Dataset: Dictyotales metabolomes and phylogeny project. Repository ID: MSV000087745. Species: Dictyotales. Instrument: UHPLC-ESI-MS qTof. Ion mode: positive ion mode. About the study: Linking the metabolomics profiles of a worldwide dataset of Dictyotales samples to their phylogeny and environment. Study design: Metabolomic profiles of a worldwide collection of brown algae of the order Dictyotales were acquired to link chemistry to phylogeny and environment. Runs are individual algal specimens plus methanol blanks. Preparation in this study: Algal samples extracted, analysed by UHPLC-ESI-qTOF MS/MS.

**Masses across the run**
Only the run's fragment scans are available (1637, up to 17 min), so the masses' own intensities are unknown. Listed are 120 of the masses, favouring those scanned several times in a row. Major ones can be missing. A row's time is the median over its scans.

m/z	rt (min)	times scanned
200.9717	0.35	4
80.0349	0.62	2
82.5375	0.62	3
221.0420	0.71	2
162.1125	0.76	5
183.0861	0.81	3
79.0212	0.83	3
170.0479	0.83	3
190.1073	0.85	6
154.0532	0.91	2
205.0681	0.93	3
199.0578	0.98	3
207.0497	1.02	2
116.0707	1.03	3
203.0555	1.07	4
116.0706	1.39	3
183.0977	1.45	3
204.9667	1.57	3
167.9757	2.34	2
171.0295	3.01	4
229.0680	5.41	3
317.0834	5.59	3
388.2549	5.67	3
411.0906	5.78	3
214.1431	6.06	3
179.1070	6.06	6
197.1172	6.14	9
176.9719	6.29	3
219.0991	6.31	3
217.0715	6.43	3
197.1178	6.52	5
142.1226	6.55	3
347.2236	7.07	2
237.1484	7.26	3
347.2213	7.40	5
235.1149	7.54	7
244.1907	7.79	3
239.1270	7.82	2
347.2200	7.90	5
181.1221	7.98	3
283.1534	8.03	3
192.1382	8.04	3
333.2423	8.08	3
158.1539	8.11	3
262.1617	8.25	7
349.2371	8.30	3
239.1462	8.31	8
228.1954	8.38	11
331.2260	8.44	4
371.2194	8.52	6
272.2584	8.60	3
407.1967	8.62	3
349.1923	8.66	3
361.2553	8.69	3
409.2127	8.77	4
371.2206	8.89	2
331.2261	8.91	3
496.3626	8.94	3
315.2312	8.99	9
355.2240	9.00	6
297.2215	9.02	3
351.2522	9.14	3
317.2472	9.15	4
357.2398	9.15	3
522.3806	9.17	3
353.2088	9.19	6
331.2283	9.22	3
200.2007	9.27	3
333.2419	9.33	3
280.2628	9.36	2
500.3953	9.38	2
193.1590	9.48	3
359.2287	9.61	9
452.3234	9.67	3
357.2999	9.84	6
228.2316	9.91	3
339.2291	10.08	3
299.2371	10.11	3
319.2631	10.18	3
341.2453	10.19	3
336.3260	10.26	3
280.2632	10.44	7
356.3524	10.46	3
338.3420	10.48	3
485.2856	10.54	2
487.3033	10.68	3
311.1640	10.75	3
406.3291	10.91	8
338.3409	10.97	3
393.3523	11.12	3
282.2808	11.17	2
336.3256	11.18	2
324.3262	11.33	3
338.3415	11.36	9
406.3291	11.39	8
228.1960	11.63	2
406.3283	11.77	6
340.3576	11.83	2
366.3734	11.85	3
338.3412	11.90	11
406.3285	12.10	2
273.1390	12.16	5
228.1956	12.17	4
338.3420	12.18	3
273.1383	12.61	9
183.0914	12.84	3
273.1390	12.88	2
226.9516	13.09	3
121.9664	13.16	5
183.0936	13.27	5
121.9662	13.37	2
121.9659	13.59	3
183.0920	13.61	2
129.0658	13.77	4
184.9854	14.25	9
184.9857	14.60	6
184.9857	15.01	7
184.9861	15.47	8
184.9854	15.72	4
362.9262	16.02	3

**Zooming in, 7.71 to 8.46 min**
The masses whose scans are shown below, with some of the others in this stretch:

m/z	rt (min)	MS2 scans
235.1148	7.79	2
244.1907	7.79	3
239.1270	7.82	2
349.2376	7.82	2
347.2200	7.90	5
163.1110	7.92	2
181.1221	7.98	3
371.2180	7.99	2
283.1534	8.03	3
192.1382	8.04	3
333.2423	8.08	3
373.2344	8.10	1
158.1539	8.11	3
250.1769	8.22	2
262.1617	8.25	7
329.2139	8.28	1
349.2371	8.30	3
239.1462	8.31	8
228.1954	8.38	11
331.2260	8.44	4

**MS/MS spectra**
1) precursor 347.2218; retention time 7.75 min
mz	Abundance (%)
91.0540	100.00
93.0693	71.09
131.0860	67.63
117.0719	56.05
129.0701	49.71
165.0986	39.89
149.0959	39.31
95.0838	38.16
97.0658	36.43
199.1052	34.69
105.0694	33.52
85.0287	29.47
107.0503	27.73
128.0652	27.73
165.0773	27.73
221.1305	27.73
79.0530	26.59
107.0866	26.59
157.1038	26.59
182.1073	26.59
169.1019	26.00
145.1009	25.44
Ion formula C21H31O4+; adduct and structure open.

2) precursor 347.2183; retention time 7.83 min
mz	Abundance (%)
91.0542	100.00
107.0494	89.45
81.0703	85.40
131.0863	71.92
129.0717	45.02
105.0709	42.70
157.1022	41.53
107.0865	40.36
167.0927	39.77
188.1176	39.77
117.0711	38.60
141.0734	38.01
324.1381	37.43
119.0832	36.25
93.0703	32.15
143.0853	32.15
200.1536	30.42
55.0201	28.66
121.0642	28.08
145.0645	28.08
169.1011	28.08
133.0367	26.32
Low-mass fragments fit 143.0853 C11H11+, 131.0863 C10H11+, 107.0494 C7H7O+, 93.0703 C7H9+, 91.0542 C7H7+, 81.0703 C6H9+. Possible markers: 91.0542 (benzyl or tropylium).

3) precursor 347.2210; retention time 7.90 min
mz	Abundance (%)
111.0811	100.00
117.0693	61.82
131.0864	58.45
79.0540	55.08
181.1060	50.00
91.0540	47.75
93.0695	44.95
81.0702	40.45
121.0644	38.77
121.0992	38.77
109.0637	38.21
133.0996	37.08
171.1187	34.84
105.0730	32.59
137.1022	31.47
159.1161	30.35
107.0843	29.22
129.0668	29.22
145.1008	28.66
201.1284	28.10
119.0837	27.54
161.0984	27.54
Ion formula C21H31O4+; adduct and structure open.

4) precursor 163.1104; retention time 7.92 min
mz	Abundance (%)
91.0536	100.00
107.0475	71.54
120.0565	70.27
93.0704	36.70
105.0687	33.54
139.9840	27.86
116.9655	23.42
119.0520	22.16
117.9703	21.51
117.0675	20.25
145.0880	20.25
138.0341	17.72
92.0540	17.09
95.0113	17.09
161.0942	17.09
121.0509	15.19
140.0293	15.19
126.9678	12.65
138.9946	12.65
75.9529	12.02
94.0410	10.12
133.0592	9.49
Mass differences fit C4H8 to 107.0475. Low-mass fragments fit 93.0704 C7H9+, 91.0536 C7H7+. Possible markers: 91.0536 (benzyl or tropylium).

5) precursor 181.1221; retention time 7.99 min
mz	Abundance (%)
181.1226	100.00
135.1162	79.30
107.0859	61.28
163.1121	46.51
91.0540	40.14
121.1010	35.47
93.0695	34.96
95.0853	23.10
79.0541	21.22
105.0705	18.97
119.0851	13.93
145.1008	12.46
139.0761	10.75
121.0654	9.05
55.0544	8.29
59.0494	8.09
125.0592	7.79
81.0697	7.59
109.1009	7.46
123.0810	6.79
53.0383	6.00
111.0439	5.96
Dihydroactinidiolide, C11H16O2, [M+H]+, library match (level 2). SMILES CC1(C)CCCC2(C)OC(=O)C=C12.
Annotated peaks: 53.0383: C4H5+ loss of C7H12O2; 55.0544: C4H7+ loss of C7H10O2; 59.0494: C3H7O+ loss of C8H10O; 79.0541: C6H7+ loss of C5H10O2; 81.0697: C6H9+ loss of C5H8O2; 91.0540: C7H7+ loss of C4H10O2; 93.0695: C7H9+ loss of C4H8O2; 95.0853: C7H11+ loss of C4H6O2; 105.0705: C8H9+ loss of C3H8O2; 107.0859: C8H11+ loss of C3H6O2; 109.1009: C8H13+ loss of C3H4O2; 111.0439: C6H7O2+ loss of C5H10; 119.0851: C9H11+ loss of C2H6O2; 121.0654: C8H9O+ loss of C3H8O; 121.1010: C9H13+ loss of C2H4O2; 123.0810: C8H11O+ loss of C3H6O; 125.0592: C7H9O2+ loss of C4H8; 135.1162: C10H15+ loss of CH2O2; 139.0761: C8H11O2+ loss of C3H6; 145.1008: C11H13+ loss of 2 H2O; 163.1121: C11H15O+ loss of H2O; 181.1226: C11H17O2+ (precursor)

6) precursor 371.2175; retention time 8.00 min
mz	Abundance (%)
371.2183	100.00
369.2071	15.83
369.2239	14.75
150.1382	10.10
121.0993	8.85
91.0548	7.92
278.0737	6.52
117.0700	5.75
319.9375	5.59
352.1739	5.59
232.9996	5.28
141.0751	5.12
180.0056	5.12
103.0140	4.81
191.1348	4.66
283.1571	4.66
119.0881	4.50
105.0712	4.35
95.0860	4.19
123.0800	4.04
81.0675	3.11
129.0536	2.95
Ion formula probably C21H32NaO4+. This scan alone may not settle the call.

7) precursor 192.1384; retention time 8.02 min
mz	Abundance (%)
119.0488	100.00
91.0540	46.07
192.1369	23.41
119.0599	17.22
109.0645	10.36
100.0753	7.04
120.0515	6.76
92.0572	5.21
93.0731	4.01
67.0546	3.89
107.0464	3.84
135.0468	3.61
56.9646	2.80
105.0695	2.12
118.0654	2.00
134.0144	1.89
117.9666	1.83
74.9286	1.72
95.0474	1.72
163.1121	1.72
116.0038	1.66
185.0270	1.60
Ion formula C12H18NO+; adduct and structure open. (p = 1.00).
Annotated peaks: 91.0540: C7H7+ loss of C5H11NO; 100.0753: C5H10NO+ loss of C7H8; 109.0645: C7H9O+ loss of C5H9N; 119.0488: C8H7O+ loss of C4H11N; 192.1369: C12H18NO+ (precursor)

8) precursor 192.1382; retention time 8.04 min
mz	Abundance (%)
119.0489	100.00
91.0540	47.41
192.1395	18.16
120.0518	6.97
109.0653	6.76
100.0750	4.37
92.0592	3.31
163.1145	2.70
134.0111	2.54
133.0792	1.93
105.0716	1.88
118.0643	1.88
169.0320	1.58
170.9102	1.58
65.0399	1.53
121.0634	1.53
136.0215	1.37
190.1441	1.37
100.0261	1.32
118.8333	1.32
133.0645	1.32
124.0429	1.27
Ion formula C12H18NO+; adduct and structure open. (p = 1.00).
Annotated peaks: 91.0540: C7H7+ loss of C5H11NO; 100.0750: C5H10NO+ loss of C7H8; 109.0653: C7H9O+ loss of C5H9N; 119.0489: C8H7O+ loss of C4H11N; 192.1395: C12H18NO+ (precursor)

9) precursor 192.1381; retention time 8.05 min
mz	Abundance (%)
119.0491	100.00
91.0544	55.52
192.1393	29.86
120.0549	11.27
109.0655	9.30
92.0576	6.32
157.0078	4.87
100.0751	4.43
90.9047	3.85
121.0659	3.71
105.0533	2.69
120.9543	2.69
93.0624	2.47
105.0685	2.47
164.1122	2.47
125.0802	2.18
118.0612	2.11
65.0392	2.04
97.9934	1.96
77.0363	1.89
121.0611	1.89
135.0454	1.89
Ion formula C12H18NO+; adduct and structure open. (p = 0.98). Likely class: Benzene and substituted derivatives. This scan alone may not settle the call.
Annotated peaks: 91.0544: C7H7+ loss of C5H11NO; 100.0751: C5H10NO+ loss of C7H8; 109.0655: C7H9O+ loss of C5H9N; 119.0491: C8H7O+ loss of C4H11N; 192.1393: C12H18NO+ (precursor)

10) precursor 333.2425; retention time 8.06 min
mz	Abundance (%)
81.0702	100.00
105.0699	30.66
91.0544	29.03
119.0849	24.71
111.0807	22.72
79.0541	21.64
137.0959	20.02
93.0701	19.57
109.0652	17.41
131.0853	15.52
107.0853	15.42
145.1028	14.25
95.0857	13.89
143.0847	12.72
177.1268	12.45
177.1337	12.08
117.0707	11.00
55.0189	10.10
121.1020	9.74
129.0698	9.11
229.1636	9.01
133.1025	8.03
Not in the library, but it fragments like Dihydrotestosterone (CC12CCC3C(CCC4CC(=O)CCC43C)C1CCC2O) offset by +42.0106 = +C2H2O. (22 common, 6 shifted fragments) That gives C21H32O3 ([M+H]+). The scaffold is a hypothesis.
Annotated peaks: 79.0541: C6H7+; 81.0702: C6H9+; 91.0544: C7H7+; 93.0701: C7H9+; 95.0857: C7H11+; 105.0699: C8H9+; 107.0853: C8H11+; 109.0652: C7H9O+; 111.0807: C7H11O+; 117.0707: C9H9+; 119.0849: C9H11+; 121.1020: C9H13+; 129.0698: C10H9+; 131.0853: C10H11+; 137.0959: C9H13O+ loss of C12H20O2; 143.0847: C11H11+ loss of C10H22O3; 177.1268: C12H17O+ loss of C9H16O2

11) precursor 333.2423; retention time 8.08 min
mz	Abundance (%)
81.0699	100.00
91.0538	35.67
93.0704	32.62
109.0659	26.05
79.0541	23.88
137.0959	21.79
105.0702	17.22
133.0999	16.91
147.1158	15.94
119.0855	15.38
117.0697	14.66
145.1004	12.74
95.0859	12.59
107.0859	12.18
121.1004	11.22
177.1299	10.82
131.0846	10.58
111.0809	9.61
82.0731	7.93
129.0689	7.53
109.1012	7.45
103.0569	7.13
Level 3: related to the [M+H]+ ion of Androsterone, CC12CCC3C(CCC4CC(O)CCC43C)C1CCC2=O, with +C2H2O (+42.0106 Da). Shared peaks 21, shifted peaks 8. Ion C21H33O3+, neutral C21H32O3. Treat the relationship as a lead only.
Annotated peaks: 79.0541: C6H7+; 81.0699: C6H9+; 91.0538: C7H7+; 93.0704: C7H9+; 95.0859: C7H11+; 105.0702: C8H9+; 107.0859: C8H11+; 109.1012: C8H13+; 111.0809: C7H11O+; 117.0697: C9H9+; 119.0855: C9H11+; 121.1004: C9H13+; 129.0689: C10H9+; 131.0846: C10H11+; 137.0959: C9H13O+ loss of C12H20O2; 145.1004: C11H13+ loss of C10H20O3

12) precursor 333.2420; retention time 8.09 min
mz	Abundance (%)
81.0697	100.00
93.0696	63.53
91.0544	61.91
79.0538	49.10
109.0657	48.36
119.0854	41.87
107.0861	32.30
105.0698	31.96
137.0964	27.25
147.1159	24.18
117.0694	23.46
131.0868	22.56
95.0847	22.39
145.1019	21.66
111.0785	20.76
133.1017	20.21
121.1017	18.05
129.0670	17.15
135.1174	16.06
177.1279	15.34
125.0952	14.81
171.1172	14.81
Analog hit: Androsterone | CC12CCC3C(CCC4CC(O)CCC43C)C1CCC2=O | [M+H]+ | delta +42.0106 | +C2H2O. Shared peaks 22, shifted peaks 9. That gives C21H32O3 ([M+H]+). The formula is firmer than the structure.
Annotated peaks: 79.0538: C6H7+; 81.0697: C6H9+; 91.0544: C7H7+; 93.0696: C7H9+; 95.0847: C7H11+; 105.0698: C8H9+; 107.0861: C8H11+; 109.0657: C7H9O+; 117.0694: C9H9+; 119.0854: C9H11+; 121.1017: C9H13+; 125.0952: C8H13O+; 133.1017: C10H13+; 135.1174: C10H15+ loss of C11H18O3; 137.0964: C9H13O+ loss of C12H20O2; 145.1019: C11H13+ loss of C10H20O3; 147.1159: C11H15+ loss of C10H18O3; 171.1172: C13H15+ loss of C8H18O3; 177.1279: C12H17O+ loss of C9H16O2

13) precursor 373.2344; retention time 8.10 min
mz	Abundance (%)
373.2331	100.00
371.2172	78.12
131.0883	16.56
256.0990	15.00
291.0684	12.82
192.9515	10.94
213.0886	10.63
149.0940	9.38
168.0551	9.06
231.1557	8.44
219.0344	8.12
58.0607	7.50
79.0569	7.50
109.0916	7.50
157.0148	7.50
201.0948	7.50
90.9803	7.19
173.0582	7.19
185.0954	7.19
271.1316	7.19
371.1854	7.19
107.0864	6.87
Low-mass fragments fit 168.0551 C10H6N3+, 107.0864 C8H11+.

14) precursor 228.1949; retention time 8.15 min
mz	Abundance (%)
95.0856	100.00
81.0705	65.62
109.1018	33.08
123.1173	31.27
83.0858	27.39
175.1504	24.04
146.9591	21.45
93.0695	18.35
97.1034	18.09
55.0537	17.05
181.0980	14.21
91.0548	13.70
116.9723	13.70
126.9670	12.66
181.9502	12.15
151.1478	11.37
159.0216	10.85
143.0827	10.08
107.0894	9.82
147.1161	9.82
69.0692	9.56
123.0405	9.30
Ion formula C13H26NO2+; adduct and structure open. (p = 0.99).
Annotated peaks: 55.0537: C4H7+ loss of C9H19NO2; 69.0692: C5H9+ loss of C8H17NO2; 81.0705: C6H9+ loss of C7H17NO2; 83.0858: C6H11+ loss of C7H15NO2; 91.0548: C7H7+; 93.0695: C7H9+; 95.0856: C7H11+ loss of C6H15NO2; 109.1018: C8H13+ loss of C5H13NO2; 123.1173: C9H15+ loss of C4H11NO2; 147.1161: C11H15+; 151.1478: C11H19+ loss of C2H7NO2

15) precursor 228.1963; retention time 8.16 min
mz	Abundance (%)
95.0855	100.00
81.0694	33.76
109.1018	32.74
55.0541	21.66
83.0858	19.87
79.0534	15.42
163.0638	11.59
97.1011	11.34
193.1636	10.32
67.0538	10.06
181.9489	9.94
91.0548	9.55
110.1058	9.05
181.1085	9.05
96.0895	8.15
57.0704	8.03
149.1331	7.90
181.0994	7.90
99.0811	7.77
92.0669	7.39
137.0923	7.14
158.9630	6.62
Ion formula C13H26NO2+; adduct and structure open. (p = 0.98).
Annotated peaks: 55.0541: C4H7+ loss of C9H19NO2; 57.0704: C4H9+ loss of C9H17NO2; 67.0538: C5H7+ loss of C8H19NO2; 79.0534: C6H7+; 81.0694: C6H9+ loss of C7H17NO2; 83.0858: C6H11+ loss of C7H15NO2; 91.0548: C7H7+; 95.0855: C7H11+ loss of C6H15NO2; 97.1011: C7H13+ loss of C6H13NO2; 99.0811: C6H11O+ loss of C7H15NO; 109.1018: C8H13+ loss of C5H13NO2; 149.1331: C11H17+

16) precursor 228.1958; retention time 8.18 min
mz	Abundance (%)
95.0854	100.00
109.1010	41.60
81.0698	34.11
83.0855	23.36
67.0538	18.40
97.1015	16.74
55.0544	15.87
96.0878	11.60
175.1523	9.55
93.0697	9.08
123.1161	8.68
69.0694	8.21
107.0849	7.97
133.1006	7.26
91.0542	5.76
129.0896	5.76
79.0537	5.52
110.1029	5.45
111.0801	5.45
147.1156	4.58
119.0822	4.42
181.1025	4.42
Ion formula C13H26NO2+; adduct and structure open. (p = 1.00).
Annotated peaks: 55.0544: C4H7+ loss of C9H19NO2; 67.0538: C5H7+ loss of C8H19NO2; 69.0694: C5H9+ loss of C8H17NO2; 79.0537: C6H7+; 81.0698: C6H9+ loss of C7H17NO2; 83.0855: C6H11+ loss of C7H15NO2; 91.0542: C7H7+; 93.0697: C7H9+; 95.0854: C7H11+ loss of C6H15NO2; 97.1015: C7H13+ loss of C6H13NO2; 107.0849: C8H11+; 109.1010: C8H13+ loss of C5H13NO2; 111.0801: C7H11O+ loss of C6H15NO; 123.1161: C9H15+ loss of C4H11NO2; 133.1006: C10H13+

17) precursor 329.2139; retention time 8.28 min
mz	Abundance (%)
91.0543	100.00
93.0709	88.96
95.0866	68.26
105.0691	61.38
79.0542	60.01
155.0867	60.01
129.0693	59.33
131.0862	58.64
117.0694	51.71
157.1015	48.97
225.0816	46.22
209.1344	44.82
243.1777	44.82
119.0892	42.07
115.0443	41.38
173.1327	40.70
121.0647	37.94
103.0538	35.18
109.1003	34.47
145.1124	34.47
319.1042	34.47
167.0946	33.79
Low-mass fragments fit 129.0693 C10H9+, 117.0694 C9H9+, 109.1003 C8H13+, 105.0691 C8H9+, 103.0538 C8H7+, 91.0543 C7H7+, 79.0542 C6H7+. Possible markers: 91.0543 (benzyl or tropylium).

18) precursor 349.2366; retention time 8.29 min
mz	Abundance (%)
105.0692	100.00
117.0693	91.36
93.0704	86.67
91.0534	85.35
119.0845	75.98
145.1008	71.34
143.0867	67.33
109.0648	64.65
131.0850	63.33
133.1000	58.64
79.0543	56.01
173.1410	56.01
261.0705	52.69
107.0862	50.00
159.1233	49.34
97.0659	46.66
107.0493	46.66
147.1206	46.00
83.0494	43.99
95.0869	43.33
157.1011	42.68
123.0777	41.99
Ion formula C21H33O4+; adduct and structure open. (p = 1.00).
Annotated peaks: 79.0543: C6H7+; 83.0494: C5H7O+; 91.0534: C7H7+; 93.0704: C7H9+; 105.0692: C8H9+; 107.0493: C7H7O+; 107.0862: C8H11+; 109.0648: C7H9O+; 117.0693: C9H9+; 119.0845: C9H11+; 131.0850: C10H11+; 145.1008: C11H13+; 157.1011: C12H13+ loss of C9H20O4

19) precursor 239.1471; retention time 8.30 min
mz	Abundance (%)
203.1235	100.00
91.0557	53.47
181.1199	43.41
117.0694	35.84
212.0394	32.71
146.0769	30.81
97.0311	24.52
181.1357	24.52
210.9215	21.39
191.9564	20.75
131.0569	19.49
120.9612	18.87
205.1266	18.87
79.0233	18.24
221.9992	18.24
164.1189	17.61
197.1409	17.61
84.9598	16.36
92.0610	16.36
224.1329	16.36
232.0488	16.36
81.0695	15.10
Low-mass fragments fit 81.0695 C6H9+.

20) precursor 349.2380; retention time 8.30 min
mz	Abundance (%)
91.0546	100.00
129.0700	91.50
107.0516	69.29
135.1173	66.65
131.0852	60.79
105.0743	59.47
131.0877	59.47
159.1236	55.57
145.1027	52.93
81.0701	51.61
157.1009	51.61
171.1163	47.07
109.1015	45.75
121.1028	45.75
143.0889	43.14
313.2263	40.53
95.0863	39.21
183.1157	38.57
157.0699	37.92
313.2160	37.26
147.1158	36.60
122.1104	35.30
Ion formula probably C21H33O4+.

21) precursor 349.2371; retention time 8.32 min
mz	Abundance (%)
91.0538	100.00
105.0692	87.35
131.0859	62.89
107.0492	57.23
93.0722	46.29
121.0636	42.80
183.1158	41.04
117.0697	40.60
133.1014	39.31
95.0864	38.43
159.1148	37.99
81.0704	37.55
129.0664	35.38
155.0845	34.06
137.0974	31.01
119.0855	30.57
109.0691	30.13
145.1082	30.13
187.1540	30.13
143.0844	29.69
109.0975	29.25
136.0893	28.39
Ion formula C21H33O4+; adduct and structure open. (p = 1.00).
Annotated peaks: 81.0704: C6H9+; 91.0538: C7H7+; 95.0864: C7H11+; 105.0692: C8H9+; 107.0492: C7H7O+; 117.0697: C9H9+; 119.0855: C9H11+; 131.0859: C10H11+; 133.1014: C10H13+; 155.0845: C12H11+; 183.1158: C14H15+

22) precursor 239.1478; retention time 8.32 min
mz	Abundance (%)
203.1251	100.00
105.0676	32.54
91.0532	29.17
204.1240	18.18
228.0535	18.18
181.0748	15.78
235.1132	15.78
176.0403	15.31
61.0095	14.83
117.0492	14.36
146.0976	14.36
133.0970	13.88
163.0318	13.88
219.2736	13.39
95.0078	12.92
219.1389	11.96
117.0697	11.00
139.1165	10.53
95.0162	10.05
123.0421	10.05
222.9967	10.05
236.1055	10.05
Low-mass fragments fit 133.0970 C5H13N2O2+.

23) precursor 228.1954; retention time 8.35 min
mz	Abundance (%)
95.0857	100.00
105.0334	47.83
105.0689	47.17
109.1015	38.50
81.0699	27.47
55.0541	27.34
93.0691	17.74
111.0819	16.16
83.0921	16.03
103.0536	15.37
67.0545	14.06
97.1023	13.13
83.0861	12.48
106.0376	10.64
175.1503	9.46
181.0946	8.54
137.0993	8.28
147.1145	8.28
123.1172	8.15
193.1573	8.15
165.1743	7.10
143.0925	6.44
Ion formula C13H26NO2+; adduct and structure open. (p = 0.99).
Annotated peaks: 55.0541: C4H7+ loss of C9H19NO2; 67.0545: C5H7+ loss of C8H19NO2; 81.0699: C6H9+ loss of C7H17NO2; 83.0861: C6H11+ loss of C7H15NO2; 93.0691: C7H9+; 95.0857: C7H11+ loss of C6H15NO2; 103.0536: C8H7+; 105.0689: C8H9+; 109.1015: C8H13+ loss of C5H13NO2; 123.1172: C9H15+ loss of C4H11NO2

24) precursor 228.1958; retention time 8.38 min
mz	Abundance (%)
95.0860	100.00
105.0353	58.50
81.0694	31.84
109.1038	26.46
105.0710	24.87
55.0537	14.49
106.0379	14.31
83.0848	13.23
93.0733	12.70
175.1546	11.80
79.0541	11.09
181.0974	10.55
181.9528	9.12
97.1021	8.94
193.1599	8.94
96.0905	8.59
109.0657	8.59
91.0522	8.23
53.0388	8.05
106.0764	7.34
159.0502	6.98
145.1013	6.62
Ion formula C13H26NO2+; adduct and structure open. (p = 0.96).
Annotated peaks: 53.0388: C4H5+ loss of C9H21NO2; 55.0537: C4H7+ loss of C9H19NO2; 79.0541: C6H7+; 81.0694: C6H9+ loss of C7H17NO2; 83.0848: C6H11+ loss of C7H15NO2; 95.0860: C7H11+ loss of C6H15NO2; 97.1021: C7H13+ loss of C6H13NO2; 109.0657: C7H9O+

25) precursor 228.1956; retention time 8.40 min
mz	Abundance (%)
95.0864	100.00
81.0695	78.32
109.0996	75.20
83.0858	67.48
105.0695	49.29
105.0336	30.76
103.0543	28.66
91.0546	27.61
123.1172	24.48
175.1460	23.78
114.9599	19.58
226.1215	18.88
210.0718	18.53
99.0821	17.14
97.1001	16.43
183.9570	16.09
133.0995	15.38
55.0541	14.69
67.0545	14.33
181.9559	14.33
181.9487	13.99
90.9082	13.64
Ion formula C13H26NO2+; adduct and structure open. (p = 0.97).
Annotated peaks: 55.0541: C4H7+ loss of C9H19NO2; 67.0545: C5H7+ loss of C8H19NO2; 81.0695: C6H9+ loss of C7H17NO2; 83.0858: C6H11+ loss of C7H15NO2; 91.0546: C7H7+; 95.0864: C7H11+ loss of C6H15NO2; 103.0543: C8H7+; 105.0695: C8H9+; 123.1172: C9H15+ loss of C4H11NO2

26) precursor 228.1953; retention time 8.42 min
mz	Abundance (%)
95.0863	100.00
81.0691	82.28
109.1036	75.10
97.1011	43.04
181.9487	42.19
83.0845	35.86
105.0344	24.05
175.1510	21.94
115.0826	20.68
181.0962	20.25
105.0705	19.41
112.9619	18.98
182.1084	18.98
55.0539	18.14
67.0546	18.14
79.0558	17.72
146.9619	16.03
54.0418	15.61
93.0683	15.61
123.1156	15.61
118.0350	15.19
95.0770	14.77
Ion formula C13H26NO2+; adduct and structure open. Some main peaks are unassigned, so the spectrum may be mixed.

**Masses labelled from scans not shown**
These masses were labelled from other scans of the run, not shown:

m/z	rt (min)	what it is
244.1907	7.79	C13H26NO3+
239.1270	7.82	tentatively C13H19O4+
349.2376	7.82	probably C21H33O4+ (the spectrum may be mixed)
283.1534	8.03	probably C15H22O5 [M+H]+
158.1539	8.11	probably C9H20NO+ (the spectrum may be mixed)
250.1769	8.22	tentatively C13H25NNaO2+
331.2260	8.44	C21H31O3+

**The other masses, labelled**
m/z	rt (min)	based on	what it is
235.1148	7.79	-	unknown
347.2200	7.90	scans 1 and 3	probably C21H31O4+
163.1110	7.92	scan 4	unknown
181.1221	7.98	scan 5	putatively Dihydroactinidiolide, C11H16O2 [M+H]+
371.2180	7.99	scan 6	tentatively C21H32NaO4+
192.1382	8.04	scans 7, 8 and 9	C12H18NO+
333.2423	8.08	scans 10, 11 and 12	probably C21H32O3 [M+H]+
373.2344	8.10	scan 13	unknown
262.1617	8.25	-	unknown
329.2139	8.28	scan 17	unknown
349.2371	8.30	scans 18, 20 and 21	C21H33O4+
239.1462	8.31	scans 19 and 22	unknown
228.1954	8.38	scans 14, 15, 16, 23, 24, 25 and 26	C13H26NO2+